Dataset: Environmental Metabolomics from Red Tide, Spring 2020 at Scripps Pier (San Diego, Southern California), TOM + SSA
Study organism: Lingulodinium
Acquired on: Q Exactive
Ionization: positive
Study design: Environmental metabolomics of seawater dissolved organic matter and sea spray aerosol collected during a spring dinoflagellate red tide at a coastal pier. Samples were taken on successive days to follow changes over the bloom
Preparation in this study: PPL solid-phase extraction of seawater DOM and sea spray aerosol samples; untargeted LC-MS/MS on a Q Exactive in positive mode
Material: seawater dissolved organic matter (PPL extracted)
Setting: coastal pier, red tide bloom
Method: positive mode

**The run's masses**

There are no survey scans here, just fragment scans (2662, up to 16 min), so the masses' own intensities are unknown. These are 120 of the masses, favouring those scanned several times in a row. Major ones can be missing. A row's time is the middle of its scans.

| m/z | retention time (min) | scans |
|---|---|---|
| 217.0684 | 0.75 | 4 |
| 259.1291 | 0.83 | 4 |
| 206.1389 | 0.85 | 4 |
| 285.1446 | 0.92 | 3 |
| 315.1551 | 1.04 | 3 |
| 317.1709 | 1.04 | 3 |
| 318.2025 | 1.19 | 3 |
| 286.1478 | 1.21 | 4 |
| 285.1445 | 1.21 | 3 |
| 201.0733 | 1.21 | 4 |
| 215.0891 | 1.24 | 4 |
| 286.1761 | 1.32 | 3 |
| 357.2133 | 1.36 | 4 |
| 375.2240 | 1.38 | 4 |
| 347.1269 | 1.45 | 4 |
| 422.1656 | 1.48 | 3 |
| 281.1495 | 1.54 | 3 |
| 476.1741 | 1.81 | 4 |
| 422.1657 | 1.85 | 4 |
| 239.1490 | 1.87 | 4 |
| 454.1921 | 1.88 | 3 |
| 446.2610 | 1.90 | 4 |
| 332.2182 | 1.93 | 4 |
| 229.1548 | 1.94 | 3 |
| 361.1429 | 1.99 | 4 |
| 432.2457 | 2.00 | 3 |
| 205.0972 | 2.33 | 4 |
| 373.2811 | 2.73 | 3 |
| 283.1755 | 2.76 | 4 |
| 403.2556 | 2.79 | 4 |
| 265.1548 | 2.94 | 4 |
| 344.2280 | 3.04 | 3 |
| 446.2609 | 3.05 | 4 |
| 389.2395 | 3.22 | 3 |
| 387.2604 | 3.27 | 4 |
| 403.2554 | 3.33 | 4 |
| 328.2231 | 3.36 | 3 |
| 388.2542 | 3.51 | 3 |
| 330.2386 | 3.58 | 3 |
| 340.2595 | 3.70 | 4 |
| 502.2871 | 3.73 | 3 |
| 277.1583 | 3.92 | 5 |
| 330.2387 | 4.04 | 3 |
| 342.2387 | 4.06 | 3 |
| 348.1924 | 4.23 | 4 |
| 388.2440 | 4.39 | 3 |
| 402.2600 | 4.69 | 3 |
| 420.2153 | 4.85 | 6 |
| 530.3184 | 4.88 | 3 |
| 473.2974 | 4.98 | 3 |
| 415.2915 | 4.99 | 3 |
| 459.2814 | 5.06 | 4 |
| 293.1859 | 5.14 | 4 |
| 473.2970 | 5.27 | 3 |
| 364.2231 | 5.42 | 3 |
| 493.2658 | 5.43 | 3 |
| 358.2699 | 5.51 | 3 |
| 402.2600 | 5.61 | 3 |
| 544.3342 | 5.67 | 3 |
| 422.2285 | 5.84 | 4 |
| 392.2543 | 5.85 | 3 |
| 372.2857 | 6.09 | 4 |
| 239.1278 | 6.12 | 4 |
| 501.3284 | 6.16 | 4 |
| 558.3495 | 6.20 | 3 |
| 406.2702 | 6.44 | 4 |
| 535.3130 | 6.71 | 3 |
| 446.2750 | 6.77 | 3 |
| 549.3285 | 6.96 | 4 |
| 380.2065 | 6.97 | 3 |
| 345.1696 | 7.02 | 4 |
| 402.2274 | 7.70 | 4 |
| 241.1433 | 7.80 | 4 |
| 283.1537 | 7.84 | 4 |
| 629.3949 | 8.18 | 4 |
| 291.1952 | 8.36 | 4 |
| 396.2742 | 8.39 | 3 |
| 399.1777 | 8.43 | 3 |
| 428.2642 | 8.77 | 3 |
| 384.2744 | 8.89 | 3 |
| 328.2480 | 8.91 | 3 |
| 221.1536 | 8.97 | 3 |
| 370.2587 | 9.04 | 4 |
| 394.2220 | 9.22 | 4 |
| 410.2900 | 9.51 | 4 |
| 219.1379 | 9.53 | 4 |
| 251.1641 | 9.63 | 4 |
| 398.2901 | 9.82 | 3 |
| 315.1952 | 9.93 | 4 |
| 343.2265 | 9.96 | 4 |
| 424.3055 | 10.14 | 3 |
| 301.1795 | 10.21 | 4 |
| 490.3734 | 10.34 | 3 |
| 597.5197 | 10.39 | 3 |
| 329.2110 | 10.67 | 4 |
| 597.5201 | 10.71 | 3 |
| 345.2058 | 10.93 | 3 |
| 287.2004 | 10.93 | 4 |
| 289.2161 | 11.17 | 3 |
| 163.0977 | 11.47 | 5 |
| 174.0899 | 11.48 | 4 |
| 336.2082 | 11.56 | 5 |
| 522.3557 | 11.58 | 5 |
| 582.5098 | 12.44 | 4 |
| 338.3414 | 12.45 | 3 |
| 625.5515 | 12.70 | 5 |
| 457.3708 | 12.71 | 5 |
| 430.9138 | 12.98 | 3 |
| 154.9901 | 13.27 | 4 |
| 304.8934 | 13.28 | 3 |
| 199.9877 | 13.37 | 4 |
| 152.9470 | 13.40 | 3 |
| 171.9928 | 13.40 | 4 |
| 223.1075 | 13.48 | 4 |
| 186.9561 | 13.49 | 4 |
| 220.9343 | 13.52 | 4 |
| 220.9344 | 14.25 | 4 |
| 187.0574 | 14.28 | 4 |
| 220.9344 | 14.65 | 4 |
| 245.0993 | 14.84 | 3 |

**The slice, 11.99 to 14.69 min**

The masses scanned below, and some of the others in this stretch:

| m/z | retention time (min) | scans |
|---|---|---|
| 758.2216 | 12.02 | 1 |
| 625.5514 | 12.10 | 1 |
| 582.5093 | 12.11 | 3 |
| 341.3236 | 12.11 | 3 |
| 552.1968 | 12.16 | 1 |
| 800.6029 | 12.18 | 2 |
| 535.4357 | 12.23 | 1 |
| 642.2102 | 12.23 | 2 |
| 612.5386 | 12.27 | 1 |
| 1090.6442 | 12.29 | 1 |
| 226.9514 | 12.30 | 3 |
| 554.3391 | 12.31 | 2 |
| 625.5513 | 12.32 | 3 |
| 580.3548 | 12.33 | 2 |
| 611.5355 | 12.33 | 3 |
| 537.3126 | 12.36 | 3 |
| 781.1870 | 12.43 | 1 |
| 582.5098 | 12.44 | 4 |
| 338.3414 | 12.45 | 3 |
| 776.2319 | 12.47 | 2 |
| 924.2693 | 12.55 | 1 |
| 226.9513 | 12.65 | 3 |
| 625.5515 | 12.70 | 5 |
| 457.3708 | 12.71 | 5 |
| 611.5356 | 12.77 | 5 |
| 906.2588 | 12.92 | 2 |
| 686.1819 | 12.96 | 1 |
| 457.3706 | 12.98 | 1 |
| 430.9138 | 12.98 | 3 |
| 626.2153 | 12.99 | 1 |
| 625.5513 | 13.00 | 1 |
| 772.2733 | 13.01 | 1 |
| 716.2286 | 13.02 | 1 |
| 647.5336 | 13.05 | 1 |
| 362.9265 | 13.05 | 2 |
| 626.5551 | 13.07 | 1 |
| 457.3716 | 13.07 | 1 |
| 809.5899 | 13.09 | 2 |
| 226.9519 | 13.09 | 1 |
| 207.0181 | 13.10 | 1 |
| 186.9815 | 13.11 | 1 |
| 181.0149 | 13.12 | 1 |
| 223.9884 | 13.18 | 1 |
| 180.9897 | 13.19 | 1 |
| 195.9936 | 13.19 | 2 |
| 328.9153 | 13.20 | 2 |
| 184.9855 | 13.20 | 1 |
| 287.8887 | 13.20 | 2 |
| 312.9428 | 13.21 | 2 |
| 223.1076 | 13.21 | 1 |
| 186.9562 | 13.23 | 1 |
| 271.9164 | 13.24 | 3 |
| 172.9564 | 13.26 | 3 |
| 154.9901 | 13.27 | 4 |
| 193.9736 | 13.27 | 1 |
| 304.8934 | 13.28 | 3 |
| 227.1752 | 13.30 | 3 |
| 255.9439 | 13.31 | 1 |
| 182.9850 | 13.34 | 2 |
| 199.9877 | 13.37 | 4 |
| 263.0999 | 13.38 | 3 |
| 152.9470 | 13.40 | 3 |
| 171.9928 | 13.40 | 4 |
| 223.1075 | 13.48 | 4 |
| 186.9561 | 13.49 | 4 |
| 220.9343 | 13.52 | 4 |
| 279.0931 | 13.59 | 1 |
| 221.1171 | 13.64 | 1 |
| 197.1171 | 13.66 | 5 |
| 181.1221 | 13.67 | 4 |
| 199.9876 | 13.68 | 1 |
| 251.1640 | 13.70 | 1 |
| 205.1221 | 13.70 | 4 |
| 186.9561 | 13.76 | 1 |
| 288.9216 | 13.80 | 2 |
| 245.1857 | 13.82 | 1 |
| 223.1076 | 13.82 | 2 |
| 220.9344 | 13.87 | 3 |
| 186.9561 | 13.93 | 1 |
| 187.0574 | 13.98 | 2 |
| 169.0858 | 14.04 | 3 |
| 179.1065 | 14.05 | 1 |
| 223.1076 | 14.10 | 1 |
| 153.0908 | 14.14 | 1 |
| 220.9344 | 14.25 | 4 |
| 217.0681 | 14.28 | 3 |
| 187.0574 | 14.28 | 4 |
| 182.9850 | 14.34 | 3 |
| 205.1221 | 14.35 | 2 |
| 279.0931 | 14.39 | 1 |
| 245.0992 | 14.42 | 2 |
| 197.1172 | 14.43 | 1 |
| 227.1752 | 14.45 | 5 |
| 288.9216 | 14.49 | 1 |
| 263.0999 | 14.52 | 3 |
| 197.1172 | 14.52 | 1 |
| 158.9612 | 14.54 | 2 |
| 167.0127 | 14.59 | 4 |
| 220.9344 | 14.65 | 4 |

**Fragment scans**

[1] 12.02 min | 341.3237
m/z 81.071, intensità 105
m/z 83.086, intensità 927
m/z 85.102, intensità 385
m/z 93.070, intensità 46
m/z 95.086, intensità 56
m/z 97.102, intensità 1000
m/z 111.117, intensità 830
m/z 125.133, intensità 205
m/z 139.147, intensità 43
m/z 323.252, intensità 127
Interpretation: Fragments: 111.117 C8H15+, 97.102 C7H13+, 83.086 C6H11+. Ion C22H45S+, likely [M+H]+ of C22H44S; structure open.

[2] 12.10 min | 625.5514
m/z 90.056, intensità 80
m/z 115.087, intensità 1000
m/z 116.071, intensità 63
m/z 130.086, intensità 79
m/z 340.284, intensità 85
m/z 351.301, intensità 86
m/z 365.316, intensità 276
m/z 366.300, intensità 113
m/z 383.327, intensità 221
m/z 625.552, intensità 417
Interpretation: Ion C37H73N2O5+, likely [M+H]+ of C37H72N2O5; structure open. Likely class: Carboxylic acids and derivatives.
Possible structures for C37H72N2O5 [M+H]+ (probability):
Ornithine-containing lipid, CC(C)CCCCCCCCCCCC(=O)OC(CCCCCCCCCCCC(C)C)CC(=O)NC(CCCN)C(=O)O (0.14)
CCCCCCCCCCCCCCCC(=O)OC(CCCCCCCC)CCCCCCC(=O)NC(CCCN)C(=O)O (0.04)
something else (0.82)

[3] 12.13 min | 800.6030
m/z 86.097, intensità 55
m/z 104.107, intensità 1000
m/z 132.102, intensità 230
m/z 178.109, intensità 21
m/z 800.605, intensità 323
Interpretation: Assigned ions: 132.102 C6H14NO2+, 104.107 C5H14NO+. Best ion formula, uncertain: C48H82NO8+.

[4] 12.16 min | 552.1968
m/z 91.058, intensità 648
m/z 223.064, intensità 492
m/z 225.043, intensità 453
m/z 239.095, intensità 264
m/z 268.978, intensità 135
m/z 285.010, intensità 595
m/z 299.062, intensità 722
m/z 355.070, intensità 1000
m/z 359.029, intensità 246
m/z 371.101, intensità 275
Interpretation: Reads as siloxane background ion.

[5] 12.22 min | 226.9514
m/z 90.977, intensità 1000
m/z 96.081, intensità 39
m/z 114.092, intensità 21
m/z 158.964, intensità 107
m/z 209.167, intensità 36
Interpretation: Reads as salt cluster ion.

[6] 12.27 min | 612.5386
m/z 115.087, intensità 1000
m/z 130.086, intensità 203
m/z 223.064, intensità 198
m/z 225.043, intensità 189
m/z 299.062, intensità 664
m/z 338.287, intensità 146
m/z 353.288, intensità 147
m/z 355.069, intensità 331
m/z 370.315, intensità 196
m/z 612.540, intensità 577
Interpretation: Ion formula C36H71N2O5+; adduct and structure open. What was isolated is the M+1 isotope of that ion.

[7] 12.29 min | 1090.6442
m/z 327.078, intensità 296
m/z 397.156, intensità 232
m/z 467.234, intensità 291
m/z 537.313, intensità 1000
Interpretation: Best ion formula, uncertain: C66H94NO8P2+. Another ion of the same compound would help confirm this. Much of the strong signal is not assigned to this ion.

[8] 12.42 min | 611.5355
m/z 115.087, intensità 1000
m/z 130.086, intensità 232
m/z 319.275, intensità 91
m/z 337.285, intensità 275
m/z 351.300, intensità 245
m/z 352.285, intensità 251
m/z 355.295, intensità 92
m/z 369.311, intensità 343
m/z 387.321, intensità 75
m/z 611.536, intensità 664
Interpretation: Assigned ions: 369.311 C21H41N2O3+, 115.087 C5H11N2O+. Tentatively 5-amino-2-(7-octadecanoyloxytridecanoylamino)pentanoic acid, CCCCCCCCCCCCCCCCCC(=O)OC(CCCCCC)CCCCCC(=O)NC(CCCN)C(=O)O or a related isomer (C36H70N2O5, [M+H]+). Likely class: Carboxylic acids and derivatives.

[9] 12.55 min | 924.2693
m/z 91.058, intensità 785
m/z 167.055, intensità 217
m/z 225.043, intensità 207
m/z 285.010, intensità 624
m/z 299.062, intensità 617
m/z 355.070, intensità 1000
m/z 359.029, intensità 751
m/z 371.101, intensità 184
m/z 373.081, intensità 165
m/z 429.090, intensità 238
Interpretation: Reads as siloxane background ion.

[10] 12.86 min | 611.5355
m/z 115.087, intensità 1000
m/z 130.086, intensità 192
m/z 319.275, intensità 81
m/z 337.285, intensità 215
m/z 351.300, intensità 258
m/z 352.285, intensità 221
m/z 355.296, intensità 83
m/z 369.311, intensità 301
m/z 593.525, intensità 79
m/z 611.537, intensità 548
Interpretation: Fragment formulas: 369.311 C21H41N2O3+, 115.087 C5H11N2O+. Tentatively 5-amino-2-(7-octadecanoyloxytridecanoylamino)pentanoic acid, CCCCCCCCCCCCCCCCCC(=O)OC(CCCCCC)CCCCCC(=O)NC(CCCN)C(=O)O or a related isomer (C36H70N2O5, [M+H]+). Likely class: Carboxylic acids and derivatives.

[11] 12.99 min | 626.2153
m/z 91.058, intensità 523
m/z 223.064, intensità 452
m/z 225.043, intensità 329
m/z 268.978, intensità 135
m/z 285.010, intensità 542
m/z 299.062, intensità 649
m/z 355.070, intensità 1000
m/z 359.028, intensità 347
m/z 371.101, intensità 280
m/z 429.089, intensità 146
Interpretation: Reads as siloxane background ion.

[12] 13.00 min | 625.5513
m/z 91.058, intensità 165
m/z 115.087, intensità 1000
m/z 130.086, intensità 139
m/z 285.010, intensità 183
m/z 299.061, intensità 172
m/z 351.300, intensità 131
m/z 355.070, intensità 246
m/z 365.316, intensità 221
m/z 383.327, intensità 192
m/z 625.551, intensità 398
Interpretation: Ion C37H73N2O5+, likely [M+H]+ of C37H72N2O5; structure open. Likely class: Carboxylic acids and derivatives.
Possible structures for C37H72N2O5 [M+H]+ (probability):
Ornithine-containing lipid, CC(C)CCCCCCCCCCCC(=O)OC(CCCCCCCCCCCC(C)C)CC(=O)NC(CCCN)C(=O)O (0.14)
CCCCCCCCCCCCCCCC(=O)OC(CCCCCCCC)CCCCCCC(=O)NC(CCCN)C(=O)O (0.04)
something else (0.82)

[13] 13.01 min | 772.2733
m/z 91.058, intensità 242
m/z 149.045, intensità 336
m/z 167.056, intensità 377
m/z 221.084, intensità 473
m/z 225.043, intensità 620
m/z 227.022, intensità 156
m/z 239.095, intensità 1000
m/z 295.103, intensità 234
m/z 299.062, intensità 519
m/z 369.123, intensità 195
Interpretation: Reads as siloxane background ion.

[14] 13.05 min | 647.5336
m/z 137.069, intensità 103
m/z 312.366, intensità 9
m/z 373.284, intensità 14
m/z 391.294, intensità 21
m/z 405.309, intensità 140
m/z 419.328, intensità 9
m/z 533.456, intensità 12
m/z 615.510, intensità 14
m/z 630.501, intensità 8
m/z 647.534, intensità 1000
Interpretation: Comes out with scan 12, and together they fit one molecule, C37H72N2O5, as [M+H]+ there and [M+Na]+ here. The ion is then C37H72N2NaO5+.

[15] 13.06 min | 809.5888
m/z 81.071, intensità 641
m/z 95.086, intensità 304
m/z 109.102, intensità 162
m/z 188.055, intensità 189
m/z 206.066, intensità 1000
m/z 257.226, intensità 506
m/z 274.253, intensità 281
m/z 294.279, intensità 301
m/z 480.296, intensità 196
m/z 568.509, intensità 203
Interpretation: Low-mass fragments fit 109.102 C8H13+, 95.086 C7H11+, 81.071 C6H9+.

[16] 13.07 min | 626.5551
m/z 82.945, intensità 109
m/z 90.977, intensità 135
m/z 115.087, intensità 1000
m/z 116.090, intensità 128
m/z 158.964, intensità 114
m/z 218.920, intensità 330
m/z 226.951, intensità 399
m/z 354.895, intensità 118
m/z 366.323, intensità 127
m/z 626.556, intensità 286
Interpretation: Ion formula C37H73N2O5+; adduct and structure open. What was isolated is the M+1 isotope of that ion.

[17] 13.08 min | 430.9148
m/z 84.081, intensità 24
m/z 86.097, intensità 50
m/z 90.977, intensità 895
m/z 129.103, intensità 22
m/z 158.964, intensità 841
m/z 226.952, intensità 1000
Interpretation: Reads as salt cluster ion.

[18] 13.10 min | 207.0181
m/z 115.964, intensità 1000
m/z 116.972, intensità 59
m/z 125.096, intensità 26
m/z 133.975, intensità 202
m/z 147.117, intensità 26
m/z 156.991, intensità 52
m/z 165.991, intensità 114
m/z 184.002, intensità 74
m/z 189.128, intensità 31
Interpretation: Reads as inorganic or metal-containing ion. A better scan would help confirm this.

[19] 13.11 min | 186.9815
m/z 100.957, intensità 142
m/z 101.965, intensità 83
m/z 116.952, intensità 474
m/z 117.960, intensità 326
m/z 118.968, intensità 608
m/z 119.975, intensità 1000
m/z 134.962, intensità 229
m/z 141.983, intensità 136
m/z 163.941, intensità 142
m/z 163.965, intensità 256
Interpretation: Reads as inorganic or metal-containing ion.

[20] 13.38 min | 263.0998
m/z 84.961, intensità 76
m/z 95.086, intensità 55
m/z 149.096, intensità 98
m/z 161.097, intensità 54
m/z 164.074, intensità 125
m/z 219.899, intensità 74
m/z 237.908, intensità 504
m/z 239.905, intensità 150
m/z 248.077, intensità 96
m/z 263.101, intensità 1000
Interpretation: Ion formula C11H16N2NaO4+; adduct and structure open. Another ion of the same compound would help confirm this.

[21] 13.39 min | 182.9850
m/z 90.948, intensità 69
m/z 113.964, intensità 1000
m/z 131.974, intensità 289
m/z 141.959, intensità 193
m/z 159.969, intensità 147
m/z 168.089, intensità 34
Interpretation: Reads as inorganic or metal-containing ion.

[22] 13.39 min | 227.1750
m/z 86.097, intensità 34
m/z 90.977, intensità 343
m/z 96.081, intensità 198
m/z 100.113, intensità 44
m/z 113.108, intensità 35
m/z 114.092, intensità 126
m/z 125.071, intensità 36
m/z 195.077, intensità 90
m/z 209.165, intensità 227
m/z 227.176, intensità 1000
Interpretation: Precursor loses H2O to 209.165. Best ion formula, uncertain: C12H23N2O2+.

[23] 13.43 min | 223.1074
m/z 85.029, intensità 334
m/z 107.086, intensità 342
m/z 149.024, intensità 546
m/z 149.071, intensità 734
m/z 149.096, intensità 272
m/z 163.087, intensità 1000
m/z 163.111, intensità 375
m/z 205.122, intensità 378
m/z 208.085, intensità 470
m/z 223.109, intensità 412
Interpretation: Precursor loses C2H4O2 to 163.087. Ion C11H15N2O3+, likely [M+H]+ of C11H14N2O3; structure open.

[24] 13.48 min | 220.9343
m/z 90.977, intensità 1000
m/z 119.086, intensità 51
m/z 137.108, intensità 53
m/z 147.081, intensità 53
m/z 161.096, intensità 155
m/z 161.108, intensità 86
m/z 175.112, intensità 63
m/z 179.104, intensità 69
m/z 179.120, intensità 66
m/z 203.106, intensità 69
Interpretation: Unknown.

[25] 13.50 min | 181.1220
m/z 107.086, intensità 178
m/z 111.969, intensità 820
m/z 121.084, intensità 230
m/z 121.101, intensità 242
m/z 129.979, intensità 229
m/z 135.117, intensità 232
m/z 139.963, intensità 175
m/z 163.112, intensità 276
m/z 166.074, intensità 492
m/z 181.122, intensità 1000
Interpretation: Precursor loses H2O to 163.112, CH2O2 to 135.117, C2H4O2 to 121.101. Assigned ions: 163.112 C11H15O+, 135.117 C10H15+, 121.101 C9H13+, 107.086 C8H11+. Ion C11H17O2+, likely [M+H]+ of C11H16O2; structure open.

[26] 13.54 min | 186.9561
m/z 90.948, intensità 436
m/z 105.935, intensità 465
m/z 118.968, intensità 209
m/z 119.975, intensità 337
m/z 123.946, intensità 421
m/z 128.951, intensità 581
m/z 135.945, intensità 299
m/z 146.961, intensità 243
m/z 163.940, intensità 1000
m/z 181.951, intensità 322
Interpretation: Reads as inorganic or metal-containing ion.

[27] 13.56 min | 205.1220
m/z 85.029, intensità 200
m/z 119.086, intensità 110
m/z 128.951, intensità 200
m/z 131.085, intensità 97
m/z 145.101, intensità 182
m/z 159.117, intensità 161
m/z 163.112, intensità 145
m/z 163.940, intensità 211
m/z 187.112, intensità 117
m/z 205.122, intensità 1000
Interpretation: Precursor loses H2O to 187.112, C2H2O to 163.112, CH2O2 to 159.117, C2H4O2 to 145.101. Low-mass fragments fit 163.112 C11H15O+, 159.117 C12H15+, 145.101 C11H13+, 119.086 C9H11+, 85.029 C4H5O2+.

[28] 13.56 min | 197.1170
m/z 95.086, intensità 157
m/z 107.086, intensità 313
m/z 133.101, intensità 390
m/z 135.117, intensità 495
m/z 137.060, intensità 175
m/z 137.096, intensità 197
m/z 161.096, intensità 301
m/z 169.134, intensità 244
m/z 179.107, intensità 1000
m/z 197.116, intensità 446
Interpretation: Precursor loses H2O to 179.107, 2 H2O to 161.096, C2H4O2 to 137.096, CH2O2 + H2O to 133.101. [M+H]+ of C11H16O3; best candidate, uncertain: Loliolide, CC1(C)CC(O)CC2(C)OC(=O)C=C12. Likely class: Benzofurans.
Possible structures for C11H16O3 [M+H]+ (probability):
Loliolide, CC1(C)CC(O)CC2(C)OC(=O)C=C12 (0.55)
something else (0.45)

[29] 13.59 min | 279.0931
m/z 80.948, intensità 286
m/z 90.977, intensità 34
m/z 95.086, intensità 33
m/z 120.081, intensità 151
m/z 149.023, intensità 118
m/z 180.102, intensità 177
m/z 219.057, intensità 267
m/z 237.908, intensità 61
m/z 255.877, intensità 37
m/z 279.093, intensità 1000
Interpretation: Unassigned.

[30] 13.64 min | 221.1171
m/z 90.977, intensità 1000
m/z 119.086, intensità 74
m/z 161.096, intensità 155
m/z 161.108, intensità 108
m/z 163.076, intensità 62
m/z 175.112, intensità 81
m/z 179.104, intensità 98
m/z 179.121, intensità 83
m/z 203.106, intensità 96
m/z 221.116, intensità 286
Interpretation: Precursor loses C2H4O2 to 161.096. Fragment formulas: 203.106 C13H15O2+, 175.112 C12H15O+, 163.076 C10H11O2+, 161.096 C11H13O+, 119.086 C9H11+. Ion formula C13H17O3+; adduct and structure open. Much of the strong signal is not assigned to this ion.

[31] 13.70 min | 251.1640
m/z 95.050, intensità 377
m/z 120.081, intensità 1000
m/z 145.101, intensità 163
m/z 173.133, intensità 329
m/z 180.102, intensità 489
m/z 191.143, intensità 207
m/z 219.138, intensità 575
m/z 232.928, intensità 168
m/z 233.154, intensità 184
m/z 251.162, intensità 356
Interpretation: Precursor loses H2O to 233.154, CH4O to 219.138, C2H4O2 to 191.143. Low-mass fragments fit 173.133 C13H17+, 145.101 C11H13+, 95.050 C6H7O+.

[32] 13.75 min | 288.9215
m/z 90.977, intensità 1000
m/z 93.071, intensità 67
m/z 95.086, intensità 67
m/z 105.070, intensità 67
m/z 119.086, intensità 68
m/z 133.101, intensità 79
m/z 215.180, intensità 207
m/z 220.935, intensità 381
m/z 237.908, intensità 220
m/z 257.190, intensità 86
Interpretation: Reads as inorganic or metal-containing ion. A better scan would help confirm this.

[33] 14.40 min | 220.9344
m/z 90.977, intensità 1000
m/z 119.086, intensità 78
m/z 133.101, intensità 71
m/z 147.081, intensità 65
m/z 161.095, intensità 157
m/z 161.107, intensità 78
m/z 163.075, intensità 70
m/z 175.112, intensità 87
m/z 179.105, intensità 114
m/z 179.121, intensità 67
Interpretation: No annotation.

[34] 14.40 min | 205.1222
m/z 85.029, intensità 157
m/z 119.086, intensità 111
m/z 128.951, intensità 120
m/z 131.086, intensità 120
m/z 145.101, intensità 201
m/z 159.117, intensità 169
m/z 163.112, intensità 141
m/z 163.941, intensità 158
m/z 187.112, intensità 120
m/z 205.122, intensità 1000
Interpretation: Precursor loses H2O to 187.112, C2H2O to 163.112, CH2O2 to 159.117, C2H4O2 to 145.101. Low-mass fragments fit 163.112 C11H15O+, 159.117 C12H15+, 145.101 C11H13+, 131.086 C10H11+, 85.029 C4H5O2+.

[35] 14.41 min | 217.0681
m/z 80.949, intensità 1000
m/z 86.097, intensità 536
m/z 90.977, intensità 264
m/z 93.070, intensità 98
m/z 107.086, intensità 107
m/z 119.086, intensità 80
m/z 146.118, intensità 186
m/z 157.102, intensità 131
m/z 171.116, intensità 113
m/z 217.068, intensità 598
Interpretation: Low-mass fragments fit 157.102 C12H13+, 119.086 C9H11+, 93.070 C7H9+.

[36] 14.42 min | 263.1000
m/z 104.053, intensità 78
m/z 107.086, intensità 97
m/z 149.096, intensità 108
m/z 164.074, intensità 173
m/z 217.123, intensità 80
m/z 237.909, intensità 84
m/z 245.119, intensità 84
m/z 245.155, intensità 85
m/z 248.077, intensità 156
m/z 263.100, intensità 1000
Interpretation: Ion formula C11H16N2NaO4+; adduct and structure open. Another ion of the same compound would help confirm this.

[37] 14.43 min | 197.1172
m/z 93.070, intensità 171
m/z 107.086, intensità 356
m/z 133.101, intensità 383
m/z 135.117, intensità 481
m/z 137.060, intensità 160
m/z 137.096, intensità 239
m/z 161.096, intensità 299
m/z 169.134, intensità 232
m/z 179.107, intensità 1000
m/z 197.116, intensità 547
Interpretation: Precursor loses H2O to 179.107, 2 H2O to 161.096, C2H4O2 to 137.096, CH2O2 + H2O to 133.101. Peaks explained: 179.107 C11H15O2+, 135.117 C10H15+, 133.101 C10H13+. [M+H]+ of C11H16O3; best candidate, uncertain: Loliolide, CC1(C)CC(O)CC2(C)OC(=O)C=C12. Likely class: Benzofurans.
Possible structures for C11H16O3 [M+H]+ (probability):
Loliolide, CC1(C)CC(O)CC2(C)OC(=O)C=C12 (0.55)
something else (0.45)

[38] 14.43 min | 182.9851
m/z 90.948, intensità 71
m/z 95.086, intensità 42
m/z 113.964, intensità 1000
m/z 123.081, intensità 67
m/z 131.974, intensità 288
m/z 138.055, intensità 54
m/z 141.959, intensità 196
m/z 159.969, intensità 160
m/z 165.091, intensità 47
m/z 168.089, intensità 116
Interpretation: Likely iron adduct ion: FeC5H7N2O2+. A better scan would help confirm this.

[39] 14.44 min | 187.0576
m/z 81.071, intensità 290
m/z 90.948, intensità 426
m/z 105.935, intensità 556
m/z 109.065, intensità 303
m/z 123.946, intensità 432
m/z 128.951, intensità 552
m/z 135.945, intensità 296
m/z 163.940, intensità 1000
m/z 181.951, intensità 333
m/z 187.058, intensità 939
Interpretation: Best ion formula, uncertain: C6H12NaO5+. This spectrum alone may not be enough to confirm it. Much of the strong signal is not assigned to this ion.

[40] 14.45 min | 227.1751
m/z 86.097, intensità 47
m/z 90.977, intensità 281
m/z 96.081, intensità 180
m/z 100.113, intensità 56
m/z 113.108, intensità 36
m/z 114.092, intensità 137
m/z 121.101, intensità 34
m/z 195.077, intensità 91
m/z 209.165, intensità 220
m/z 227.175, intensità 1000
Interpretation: Precursor loses H2O to 209.165. Assigned ions: 209.165 C12H21N2O+, 114.092 C6H12NO+, 113.108 C6H13N2+, 100.113 C6H14N+, 96.081 C6H10N+, 86.097 C5H12N+. Best ion formula, uncertain: C12H23N2O2+.

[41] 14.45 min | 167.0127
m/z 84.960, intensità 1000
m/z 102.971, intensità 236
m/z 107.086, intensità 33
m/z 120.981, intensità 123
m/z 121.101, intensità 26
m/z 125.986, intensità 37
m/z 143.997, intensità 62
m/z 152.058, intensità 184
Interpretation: Reads as inorganic or metal-containing ion.

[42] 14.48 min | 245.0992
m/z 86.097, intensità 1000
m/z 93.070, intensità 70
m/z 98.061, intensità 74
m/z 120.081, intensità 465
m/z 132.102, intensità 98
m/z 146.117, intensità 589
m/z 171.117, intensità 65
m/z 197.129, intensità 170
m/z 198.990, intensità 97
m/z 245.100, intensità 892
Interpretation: Low-mass fragments fit 171.117 C13H15+, 93.070 C7H9+.

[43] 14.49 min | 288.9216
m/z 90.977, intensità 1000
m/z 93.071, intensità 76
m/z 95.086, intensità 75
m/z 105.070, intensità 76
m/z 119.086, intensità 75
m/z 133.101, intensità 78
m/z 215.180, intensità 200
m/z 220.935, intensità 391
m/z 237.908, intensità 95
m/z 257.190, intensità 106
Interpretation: Reads as inorganic or metal-containing ion. A better scan would help confirm this.

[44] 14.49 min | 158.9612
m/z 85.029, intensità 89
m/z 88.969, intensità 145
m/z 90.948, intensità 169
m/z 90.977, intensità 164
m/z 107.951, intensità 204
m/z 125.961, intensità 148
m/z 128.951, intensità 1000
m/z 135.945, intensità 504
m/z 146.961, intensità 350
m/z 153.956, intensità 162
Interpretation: Reads as inorganic or metal-containing ion.

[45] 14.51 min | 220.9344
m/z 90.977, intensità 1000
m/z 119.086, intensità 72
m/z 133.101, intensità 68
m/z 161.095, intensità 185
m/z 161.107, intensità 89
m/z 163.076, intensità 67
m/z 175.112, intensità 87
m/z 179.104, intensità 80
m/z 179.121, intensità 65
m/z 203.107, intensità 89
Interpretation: Unassigned.

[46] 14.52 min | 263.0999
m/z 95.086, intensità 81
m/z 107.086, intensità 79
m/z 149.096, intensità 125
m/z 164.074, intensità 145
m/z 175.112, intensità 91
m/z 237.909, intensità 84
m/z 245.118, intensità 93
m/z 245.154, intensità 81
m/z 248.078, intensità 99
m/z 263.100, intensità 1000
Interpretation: Ion C11H16N2NaO4+, likely [M+Na]+ of C11H16N2O4; structure open. Another ion of the same compound would help confirm this.

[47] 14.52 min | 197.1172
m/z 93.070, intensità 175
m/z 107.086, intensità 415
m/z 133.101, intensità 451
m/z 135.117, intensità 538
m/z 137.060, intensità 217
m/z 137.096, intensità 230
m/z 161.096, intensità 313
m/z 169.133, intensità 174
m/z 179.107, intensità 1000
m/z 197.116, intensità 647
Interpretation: Precursor loses H2O to 179.107, 2 H2O to 161.096, C2H4O2 to 137.096, CH2O2 + H2O to 133.101. [M+H]+ of C11H16O3; best candidate, uncertain: Loliolide, CC1(C)CC(O)CC2(C)OC(=O)C=C12. Likely class: Benzofurans.
Possible structures for C11H16O3 [M+H]+ (probability):
Loliolide, CC1(C)CC(O)CC2(C)OC(=O)C=C12 (0.55)
something else (0.45)

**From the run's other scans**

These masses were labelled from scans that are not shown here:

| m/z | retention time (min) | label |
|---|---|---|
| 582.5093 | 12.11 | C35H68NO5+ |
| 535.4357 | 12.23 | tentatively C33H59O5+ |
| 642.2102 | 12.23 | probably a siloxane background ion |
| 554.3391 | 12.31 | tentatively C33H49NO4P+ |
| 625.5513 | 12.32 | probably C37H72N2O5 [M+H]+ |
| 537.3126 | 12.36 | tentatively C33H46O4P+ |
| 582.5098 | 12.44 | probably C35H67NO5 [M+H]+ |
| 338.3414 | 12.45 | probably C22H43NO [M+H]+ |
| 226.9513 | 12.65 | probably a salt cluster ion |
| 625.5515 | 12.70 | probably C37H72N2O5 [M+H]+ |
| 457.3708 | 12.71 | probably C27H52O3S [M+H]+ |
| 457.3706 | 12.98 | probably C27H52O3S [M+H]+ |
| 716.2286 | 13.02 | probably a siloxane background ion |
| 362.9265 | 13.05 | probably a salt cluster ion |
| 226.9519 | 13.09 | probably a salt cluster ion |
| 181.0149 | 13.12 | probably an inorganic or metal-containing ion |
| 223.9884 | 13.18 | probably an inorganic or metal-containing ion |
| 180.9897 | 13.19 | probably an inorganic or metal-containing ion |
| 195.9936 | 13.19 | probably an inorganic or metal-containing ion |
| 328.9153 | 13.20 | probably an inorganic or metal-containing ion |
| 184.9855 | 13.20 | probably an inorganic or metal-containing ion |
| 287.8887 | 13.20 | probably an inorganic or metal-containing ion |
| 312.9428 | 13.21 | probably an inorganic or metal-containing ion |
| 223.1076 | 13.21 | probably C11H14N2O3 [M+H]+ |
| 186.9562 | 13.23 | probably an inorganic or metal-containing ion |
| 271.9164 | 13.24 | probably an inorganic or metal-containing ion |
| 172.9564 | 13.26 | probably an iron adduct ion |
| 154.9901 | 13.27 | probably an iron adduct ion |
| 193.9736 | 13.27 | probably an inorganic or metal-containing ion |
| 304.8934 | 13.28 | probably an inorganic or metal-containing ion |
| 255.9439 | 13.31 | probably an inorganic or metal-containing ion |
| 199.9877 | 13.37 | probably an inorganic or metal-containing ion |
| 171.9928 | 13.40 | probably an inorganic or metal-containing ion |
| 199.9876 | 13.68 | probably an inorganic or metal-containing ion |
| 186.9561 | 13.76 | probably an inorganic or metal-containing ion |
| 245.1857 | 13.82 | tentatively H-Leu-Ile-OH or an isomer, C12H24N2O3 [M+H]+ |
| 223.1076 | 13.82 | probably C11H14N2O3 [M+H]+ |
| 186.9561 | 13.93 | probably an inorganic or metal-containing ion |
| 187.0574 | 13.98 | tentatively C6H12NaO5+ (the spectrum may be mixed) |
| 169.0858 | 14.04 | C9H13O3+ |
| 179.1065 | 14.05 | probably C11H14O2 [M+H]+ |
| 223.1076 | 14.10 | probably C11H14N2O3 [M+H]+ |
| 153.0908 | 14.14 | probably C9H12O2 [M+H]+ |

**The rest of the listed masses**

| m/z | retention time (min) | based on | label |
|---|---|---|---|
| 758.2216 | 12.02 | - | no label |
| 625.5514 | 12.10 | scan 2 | probably C37H72N2O5 [M+H]+ |
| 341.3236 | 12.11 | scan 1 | probably C22H44S [M+H]+ |
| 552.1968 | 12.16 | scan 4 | probably a siloxane background ion |
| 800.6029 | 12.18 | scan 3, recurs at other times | tentatively C48H82NO8+ (perhaps background, or a peak's tail) |
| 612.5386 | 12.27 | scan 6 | perhaps an isotope peak of C36H71N2O5+ |
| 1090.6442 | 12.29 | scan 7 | tentatively C66H94NO8P2+ (the spectrum may be mixed) |
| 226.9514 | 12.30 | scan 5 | probably a salt cluster ion |
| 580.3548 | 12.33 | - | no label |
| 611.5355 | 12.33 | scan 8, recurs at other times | tentatively 5-amino-2-(7-octadecanoyloxytridecanoylamino)pentanoic acid or an isomer, C36H70N2O5 [M+H]+ (perhaps background, or a peak's tail) |
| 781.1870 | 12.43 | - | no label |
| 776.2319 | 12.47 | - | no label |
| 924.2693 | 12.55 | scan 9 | probably a siloxane background ion |
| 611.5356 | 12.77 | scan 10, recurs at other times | tentatively 5-amino-2-(7-octadecanoyloxytridecanoylamino)pentanoic acid or an isomer, C36H70N2O5 [M+H]+ (perhaps background, or a peak's tail) |
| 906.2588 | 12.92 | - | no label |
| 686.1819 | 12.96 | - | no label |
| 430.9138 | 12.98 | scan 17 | probably a salt cluster ion |
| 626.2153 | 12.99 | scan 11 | probably a siloxane background ion |
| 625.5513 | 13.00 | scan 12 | probably C37H72N2O5 [M+H]+ |
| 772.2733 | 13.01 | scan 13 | probably a siloxane background ion |
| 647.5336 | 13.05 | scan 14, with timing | probably [M+Na]+ of the molecule that gives 625.5513 (C37H72N2O5) |
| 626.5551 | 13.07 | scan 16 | perhaps an isotope peak of C37H73N2O5+ |
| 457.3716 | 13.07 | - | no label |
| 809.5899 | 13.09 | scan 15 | no label |
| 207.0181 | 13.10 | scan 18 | probably an inorganic or metal-containing ion |
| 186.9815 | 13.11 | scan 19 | probably an inorganic or metal-containing ion |
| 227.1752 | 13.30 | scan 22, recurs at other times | tentatively C12H23N2O2+ (perhaps background, or a peak's tail) |
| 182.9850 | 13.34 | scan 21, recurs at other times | probably an inorganic or metal-containing ion (perhaps background, or a peak's tail) |
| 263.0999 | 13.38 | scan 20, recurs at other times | probably C11H16N2NaO4+ (perhaps background, or a peak's tail) |
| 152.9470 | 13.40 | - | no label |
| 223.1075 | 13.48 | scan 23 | probably C11H14N2O3 [M+H]+ |
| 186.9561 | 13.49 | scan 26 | probably an inorganic or metal-containing ion |
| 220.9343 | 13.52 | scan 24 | no label |
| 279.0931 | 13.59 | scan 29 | no label |
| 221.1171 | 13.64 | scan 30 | probably C13H17O3+ (the spectrum may be mixed) |
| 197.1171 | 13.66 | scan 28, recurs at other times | tentatively Loliolide, C11H16O3 [M+H]+ (perhaps background, or a peak's tail) |
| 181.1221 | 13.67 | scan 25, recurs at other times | probably C11H16O2 [M+H]+ (perhaps background, or a peak's tail) |
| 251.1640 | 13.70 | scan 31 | no label |
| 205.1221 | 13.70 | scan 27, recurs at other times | no label (perhaps background, or a peak's tail) |
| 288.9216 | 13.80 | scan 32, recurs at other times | probably an inorganic or metal-containing ion (perhaps background, or a peak's tail) |
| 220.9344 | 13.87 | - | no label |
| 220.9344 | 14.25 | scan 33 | no label |
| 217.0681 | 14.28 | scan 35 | no label |
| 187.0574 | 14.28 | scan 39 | tentatively C6H12NaO5+ (the spectrum may be mixed) |
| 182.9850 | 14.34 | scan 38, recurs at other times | probably an iron adduct ion (perhaps background, or a peak's tail) |
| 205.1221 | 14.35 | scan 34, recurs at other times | no label (perhaps background, or a peak's tail) |
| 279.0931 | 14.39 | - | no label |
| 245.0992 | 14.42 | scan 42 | no label |
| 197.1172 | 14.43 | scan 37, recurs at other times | tentatively Loliolide, C11H16O3 [M+H]+ (perhaps background, or a peak's tail) |
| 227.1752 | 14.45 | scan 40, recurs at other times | tentatively C12H23N2O2+ (perhaps background, or a peak's tail) |
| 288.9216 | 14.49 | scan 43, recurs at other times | probably an inorganic or metal-containing ion (perhaps background, or a peak's tail) |
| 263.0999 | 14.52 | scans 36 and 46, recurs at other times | probably C11H16N2O4 [M+Na]+ (perhaps background, or a peak's tail) |
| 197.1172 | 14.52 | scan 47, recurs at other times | tentatively Loliolide, C11H16O3 [M+H]+ (perhaps background, or a peak's tail) |
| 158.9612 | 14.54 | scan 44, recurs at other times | probably an inorganic or metal-containing ion (perhaps background, or a peak's tail) |
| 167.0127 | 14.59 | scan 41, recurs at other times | probably an inorganic or metal-containing ion (perhaps background, or a peak's tail) |
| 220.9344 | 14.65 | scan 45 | no label |

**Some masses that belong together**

- At 13.00 min, 2 masses probably come from one molecule, C37H72N2O5: 625.5513 [M+H]+ and 647.5336 [M+Na]+.